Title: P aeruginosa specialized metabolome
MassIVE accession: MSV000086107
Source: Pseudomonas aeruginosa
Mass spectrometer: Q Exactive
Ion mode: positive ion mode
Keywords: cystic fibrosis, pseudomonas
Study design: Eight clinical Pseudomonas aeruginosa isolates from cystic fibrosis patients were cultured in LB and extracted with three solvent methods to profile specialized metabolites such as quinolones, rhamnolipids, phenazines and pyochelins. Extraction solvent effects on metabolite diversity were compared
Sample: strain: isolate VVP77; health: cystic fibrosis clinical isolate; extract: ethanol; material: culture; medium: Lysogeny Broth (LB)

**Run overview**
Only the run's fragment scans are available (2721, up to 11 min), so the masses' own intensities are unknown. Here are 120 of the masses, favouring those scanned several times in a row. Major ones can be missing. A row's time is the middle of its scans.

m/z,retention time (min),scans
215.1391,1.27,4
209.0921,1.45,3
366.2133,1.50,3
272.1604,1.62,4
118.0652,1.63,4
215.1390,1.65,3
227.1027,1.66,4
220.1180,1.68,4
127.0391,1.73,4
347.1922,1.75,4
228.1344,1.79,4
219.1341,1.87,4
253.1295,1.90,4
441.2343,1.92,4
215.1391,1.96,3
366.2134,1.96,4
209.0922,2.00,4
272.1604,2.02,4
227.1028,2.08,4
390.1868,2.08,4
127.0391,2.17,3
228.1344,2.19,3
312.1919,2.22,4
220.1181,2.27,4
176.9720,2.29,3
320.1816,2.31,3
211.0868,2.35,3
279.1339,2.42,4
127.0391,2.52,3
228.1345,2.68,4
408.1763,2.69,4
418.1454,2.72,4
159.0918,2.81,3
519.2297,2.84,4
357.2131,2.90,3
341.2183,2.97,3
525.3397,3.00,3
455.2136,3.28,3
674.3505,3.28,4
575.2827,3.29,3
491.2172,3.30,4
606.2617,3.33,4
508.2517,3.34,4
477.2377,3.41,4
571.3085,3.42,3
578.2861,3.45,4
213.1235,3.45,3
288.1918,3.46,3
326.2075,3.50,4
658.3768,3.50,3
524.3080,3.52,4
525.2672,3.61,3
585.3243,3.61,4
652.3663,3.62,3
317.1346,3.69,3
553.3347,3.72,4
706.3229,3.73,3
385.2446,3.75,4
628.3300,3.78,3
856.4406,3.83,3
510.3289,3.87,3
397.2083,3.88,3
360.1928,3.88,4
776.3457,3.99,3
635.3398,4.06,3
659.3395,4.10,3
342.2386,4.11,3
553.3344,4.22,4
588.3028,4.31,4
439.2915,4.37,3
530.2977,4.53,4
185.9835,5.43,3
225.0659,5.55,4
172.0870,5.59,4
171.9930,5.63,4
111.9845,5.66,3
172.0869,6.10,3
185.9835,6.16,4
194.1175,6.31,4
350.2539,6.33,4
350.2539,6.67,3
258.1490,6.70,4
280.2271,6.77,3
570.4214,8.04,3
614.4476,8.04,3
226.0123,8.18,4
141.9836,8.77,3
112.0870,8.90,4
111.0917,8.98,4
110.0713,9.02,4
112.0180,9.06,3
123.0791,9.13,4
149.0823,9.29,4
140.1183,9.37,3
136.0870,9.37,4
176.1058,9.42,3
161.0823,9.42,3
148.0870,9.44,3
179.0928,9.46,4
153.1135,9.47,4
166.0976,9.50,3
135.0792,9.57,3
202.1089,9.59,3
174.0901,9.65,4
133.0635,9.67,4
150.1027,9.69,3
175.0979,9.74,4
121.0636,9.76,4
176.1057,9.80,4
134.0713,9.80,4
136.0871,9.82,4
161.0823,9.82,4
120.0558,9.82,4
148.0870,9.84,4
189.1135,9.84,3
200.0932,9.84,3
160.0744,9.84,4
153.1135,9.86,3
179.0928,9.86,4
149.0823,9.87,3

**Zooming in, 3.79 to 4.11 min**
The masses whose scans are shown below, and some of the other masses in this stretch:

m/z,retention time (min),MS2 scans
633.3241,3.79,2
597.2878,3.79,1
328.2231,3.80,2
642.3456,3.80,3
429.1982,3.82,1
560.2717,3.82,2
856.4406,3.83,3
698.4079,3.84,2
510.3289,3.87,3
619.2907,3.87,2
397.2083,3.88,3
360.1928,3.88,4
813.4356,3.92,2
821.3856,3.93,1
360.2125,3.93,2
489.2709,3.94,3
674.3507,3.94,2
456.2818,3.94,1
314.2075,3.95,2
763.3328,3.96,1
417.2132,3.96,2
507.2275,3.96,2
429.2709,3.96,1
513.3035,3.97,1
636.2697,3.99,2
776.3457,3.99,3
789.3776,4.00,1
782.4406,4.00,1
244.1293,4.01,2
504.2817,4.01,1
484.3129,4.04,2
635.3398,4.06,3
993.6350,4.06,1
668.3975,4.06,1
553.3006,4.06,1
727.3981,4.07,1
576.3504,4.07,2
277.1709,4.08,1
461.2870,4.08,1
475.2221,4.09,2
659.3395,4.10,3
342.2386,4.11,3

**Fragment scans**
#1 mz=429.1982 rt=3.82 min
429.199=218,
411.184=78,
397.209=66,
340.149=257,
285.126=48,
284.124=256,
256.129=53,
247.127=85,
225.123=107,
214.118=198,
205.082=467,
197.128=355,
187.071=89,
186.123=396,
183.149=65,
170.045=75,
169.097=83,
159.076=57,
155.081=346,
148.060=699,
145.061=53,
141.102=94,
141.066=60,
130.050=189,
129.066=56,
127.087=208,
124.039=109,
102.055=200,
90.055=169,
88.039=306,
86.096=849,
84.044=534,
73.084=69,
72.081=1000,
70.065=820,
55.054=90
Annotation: Ion C18H29N4O8+, likely [M+H]+ of C18H28N4O8; structure open. Confidence 0.97. Class: Polypeptides.

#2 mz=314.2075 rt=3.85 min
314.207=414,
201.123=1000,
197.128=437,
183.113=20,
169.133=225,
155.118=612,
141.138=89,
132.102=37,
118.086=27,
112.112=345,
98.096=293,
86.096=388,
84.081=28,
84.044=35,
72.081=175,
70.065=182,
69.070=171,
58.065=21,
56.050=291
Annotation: Ion C15H28N3O4+, likely [M+H]+ of C15H27N3O4; structure open. Confidence 0.79.

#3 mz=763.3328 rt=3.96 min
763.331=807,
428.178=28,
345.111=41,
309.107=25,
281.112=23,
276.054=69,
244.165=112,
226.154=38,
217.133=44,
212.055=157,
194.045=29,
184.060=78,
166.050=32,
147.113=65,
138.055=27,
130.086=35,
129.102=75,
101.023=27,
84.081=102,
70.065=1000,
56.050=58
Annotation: The ion is C35H51N6O11S+. Confidence 0.91.

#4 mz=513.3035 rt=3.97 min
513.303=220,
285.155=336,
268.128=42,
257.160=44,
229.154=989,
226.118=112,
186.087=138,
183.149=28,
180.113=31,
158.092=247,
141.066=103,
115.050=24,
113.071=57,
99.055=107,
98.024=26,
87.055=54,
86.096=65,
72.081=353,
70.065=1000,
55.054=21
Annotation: Assigned ions: 229.154 C11H21N2O3+, 70.065 C4H8N+. Tentative composition C23H41N6O7+. Confidence 0.59.

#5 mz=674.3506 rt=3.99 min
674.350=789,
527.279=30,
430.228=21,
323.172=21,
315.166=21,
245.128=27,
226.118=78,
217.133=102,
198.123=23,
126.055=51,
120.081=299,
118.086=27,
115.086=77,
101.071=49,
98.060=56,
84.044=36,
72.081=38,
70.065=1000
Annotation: Peaks explained: 217.133 C13H17N2O+, 120.081 C8H10N+, 70.065 C4H8N+. [M+H]+ of C32H47N7O9; a weak lead is CC(C)C(NC(=O)C(CO)NC(=O)C(CCC(N)=O)NC(=O)C1CCCN1C(=O)C1CCCN1C(=O)C(N)Cc1ccccc1)C(=O)O or something close to it. Confidence 0.70. Class: Polypeptides.

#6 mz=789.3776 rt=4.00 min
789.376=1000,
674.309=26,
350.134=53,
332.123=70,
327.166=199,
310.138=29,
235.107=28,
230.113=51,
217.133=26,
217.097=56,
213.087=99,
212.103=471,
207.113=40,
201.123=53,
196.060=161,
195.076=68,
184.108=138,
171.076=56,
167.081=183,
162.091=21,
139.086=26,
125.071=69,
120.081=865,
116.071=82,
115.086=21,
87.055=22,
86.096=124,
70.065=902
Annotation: The ion is C36H53N8O12+. Confidence 0.98. Class: Polypeptides.

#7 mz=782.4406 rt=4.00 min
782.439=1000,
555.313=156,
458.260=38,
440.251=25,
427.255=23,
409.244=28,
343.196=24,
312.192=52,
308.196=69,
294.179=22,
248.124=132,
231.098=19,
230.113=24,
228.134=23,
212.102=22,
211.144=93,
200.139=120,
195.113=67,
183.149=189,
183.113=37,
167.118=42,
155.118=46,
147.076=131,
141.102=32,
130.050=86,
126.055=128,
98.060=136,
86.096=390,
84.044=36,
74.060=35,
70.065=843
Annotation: Assigned ions: 555.313 C25H43N6O8+, 248.124 C9H18N3O5+, 183.149 C10H19N2O+, 98.060 C5H8NO+, 86.096 C5H12N+, 70.065 C4H8N+. [M+H]+ of C35H59N9O11; a weak lead is CCC(C)C(NC(=O)C(N)CC(N)=O)C(=O)N1CCCC1C(=O)N1CCCC1C(=O)NC(CC(C)C)C(=O)NC(C(=O)NC(CCC(N)=O)C(=O)O)C(C)O or something close to it. Confidence 0.51. Class: Polypeptides.
Ranked candidates for C35H59N9O11 [M+H]+:
  CCC(C)C(NC(=O)C(N)CC(N)=O)C(=O)N1CCCC1C(=O)N1CCCC1C(=O)NC(CC(C)C)C(=O)NC(C(=O)NC(CCC(N)=O)C(=O)O)C(C)O 0.10
  not listed 0.90

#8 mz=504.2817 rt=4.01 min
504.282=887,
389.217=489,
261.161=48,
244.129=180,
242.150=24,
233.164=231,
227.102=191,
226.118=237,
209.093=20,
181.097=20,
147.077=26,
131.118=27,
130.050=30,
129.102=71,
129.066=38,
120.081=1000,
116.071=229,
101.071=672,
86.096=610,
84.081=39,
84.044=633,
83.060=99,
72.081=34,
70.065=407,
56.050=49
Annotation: Ion C25H38N5O6+, likely [M+H]+ of C25H37N5O6; structure open. Confidence 1.00. Class: Carboxylic acids and derivatives.
Ranked candidates for C25H37N5O6 [M+H]+:
  CC(C)CC(NC(=O)C(N)Cc1ccccc1)C(=O)NC(CCC(N)=O)C(=O)N1CCCC1C(=O)O (in silico) 0.19
  not listed 0.81

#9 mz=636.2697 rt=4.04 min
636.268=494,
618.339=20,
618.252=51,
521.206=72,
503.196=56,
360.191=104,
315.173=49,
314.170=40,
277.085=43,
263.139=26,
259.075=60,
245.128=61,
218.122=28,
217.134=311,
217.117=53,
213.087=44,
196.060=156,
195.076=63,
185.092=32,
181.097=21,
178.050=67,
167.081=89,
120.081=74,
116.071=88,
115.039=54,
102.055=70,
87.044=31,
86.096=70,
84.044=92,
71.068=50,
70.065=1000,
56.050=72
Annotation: Ion C29H42N5O9S+, likely [M+H]+ of C29H41N5O9S; structure open. A better scan would help confirm this. Confidence 0.82.
Ranked candidates for C29H41N5O9S [M+H]+:
  CS(=O)CCC(NC(=O)C(N)CCC(=O)O)C(=O)N1CCCC1C(=O)NC(Cc1ccccc1)C(=O)N1CCCC1C(=O)O (in silico) 0.12
  not listed 0.88

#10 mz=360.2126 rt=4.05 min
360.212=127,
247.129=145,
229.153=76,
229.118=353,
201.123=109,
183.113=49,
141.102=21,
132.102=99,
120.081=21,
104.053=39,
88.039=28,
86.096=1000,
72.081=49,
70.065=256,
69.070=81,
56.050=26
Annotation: Assigned product ions: 229.118 C10H17N2O4+, 86.096 C5H12N+. Ion C16H30N3O6+, likely [M+H]+ of C16H29N3O6; structure open. Confidence 0.99.
Ranked candidates for C16H29N3O6 [M+H]+:
  Ile-Asp-Ile, CCC(C)C(N)C(=O)NC(CC(=O)O)C(=O)NC(C(=O)O)C(C)CC 0.13
  Leu-Asp-Ile, CCC(C)C(NC(=O)C(CC(=O)O)NC(=O)C(N)CC(C)C)C(=O)O 0.08
  Ile-Asp-Leu, CCC(C)C(N)C(=O)NC(CC(=O)O)C(=O)NC(CC(C)C)C(=O)O 0.06
  Leu-Asp-Leu, CC(C)CC(N)C(=O)NC(CC(=O)O)C(=O)NC(CC(C)C)C(=O)O 0.06
  not listed 0.67

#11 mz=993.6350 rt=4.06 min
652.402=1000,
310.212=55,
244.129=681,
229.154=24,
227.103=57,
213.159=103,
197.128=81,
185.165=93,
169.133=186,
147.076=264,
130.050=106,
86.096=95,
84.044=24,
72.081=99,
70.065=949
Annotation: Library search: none. No formula scored well. Fragments with one fitting formula: 169.133 C9H17N2O+, 147.076 C5H11N2O3+, 130.050 C5H8NO3+, 72.081 C4H10N+, 70.065 C4H8N+.

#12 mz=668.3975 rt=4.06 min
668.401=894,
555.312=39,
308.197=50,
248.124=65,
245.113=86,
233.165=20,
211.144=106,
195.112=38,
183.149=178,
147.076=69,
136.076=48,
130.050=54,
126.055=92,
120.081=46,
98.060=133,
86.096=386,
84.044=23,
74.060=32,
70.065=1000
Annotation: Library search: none. No formula scored well. Fragments with one fitting formula: 147.076 C5H11N2O3+, 126.055 C6H8NO2+, 98.060 C5H8NO+, 86.096 C5H12N+, 70.065 C4H8N+.

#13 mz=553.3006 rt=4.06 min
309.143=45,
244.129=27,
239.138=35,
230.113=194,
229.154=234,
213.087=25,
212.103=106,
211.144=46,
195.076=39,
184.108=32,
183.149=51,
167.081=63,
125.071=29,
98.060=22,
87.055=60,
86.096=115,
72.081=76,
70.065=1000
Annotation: Assigned ions: 229.154 C11H21N2O3+, 70.065 C4H8N+. Ion C25H41N6O8+, likely [M+H]+ of C25H40N6O8; structure open. Confidence 0.76.

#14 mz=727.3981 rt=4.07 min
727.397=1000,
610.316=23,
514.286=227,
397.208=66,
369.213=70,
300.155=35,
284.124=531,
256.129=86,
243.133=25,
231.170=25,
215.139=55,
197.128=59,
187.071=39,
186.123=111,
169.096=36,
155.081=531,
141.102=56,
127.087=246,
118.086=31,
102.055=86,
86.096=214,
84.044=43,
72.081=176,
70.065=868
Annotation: Fragment formulas: 284.124 C12H18N3O5+, 155.081 C7H11N2O2+, 70.065 C4H8N+. Tentative composition C32H55N8O11+. Confidence 0.64.

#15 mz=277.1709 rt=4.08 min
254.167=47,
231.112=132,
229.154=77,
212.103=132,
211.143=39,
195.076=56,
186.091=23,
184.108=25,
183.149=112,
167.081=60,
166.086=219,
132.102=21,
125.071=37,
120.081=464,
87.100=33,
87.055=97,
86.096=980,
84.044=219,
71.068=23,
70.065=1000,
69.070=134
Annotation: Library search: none. No formula scored well. Fragments with one fitting formula: 120.081 C8H10N+, 86.096 C5H12N+, 84.044 C4H6NO+, 70.065 C4H8N+, 69.070 C5H9+.

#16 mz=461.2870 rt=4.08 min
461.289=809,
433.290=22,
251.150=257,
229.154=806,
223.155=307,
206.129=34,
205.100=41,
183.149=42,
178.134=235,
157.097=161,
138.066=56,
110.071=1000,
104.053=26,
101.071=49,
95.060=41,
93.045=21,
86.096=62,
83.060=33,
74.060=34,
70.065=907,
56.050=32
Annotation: Tentative composition C23H37N6O4+. Another ion of the same compound would help confirm this. Confidence 0.87.

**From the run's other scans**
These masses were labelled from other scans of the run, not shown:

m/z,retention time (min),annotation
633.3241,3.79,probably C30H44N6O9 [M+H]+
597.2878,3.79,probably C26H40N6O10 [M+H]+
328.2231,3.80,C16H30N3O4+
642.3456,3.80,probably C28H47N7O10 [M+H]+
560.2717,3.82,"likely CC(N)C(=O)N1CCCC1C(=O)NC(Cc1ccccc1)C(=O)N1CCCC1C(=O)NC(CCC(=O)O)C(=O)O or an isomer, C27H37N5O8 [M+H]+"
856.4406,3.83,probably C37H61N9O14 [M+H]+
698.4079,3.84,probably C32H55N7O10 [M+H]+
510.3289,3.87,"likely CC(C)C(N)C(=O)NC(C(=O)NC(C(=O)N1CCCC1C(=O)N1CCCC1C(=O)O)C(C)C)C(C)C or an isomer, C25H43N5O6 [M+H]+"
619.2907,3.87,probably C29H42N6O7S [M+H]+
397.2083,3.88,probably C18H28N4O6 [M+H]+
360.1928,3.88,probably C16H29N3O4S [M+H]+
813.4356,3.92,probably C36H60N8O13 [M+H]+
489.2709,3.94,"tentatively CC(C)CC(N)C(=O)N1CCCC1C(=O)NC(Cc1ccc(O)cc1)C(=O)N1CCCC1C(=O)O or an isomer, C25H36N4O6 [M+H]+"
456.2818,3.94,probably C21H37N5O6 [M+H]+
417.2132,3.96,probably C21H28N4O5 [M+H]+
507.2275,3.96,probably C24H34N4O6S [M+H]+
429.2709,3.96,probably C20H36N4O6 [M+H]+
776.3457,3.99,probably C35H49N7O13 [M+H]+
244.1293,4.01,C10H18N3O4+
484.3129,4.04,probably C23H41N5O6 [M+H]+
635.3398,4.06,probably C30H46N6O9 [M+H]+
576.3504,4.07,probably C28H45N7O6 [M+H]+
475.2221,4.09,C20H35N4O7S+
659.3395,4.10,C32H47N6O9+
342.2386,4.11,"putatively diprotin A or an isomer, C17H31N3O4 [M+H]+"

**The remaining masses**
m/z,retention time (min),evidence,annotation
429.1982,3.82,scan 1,probably C18H28N4O8 [M+H]+
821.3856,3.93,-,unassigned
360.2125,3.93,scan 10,probably C16H29N3O6 [M+H]+
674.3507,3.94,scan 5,"tentatively CC(C)C(NC(=O)C(CO)NC(=O)C(CCC(N)=O)NC(=O)C1CCCN1C(=O)C1CCCN1C(=O)C(N)Cc1ccccc1)C(=O)O or an isomer, C32H47N7O9 [M+H]+"
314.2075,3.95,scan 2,probably C15H27N3O4 [M+H]+
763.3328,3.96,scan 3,C35H51N6O11S+
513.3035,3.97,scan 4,tentatively C23H41N6O7+
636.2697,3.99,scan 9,probably C29H41N5O9S [M+H]+
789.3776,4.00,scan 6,C36H53N8O12+
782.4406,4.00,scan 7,"tentatively CCC(C)C(NC(=O)C(N)CC(N)=O)C(=O)N1CCCC1C(=O)N1CCCC1C(=O)NC(CC(C)C)C(=O)NC(C(=O)NC(CCC(N)=O)C(=O)O)C(C)O or an isomer, C35H59N9O11 [M+H]+"
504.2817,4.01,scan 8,probably C25H37N5O6 [M+H]+
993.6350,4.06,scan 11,unassigned
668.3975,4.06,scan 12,unassigned
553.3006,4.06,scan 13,probably C25H40N6O8 [M+H]+
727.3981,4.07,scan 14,tentatively C32H55N8O11+
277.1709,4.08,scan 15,unassigned
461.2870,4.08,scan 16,tentatively C23H37N6O4+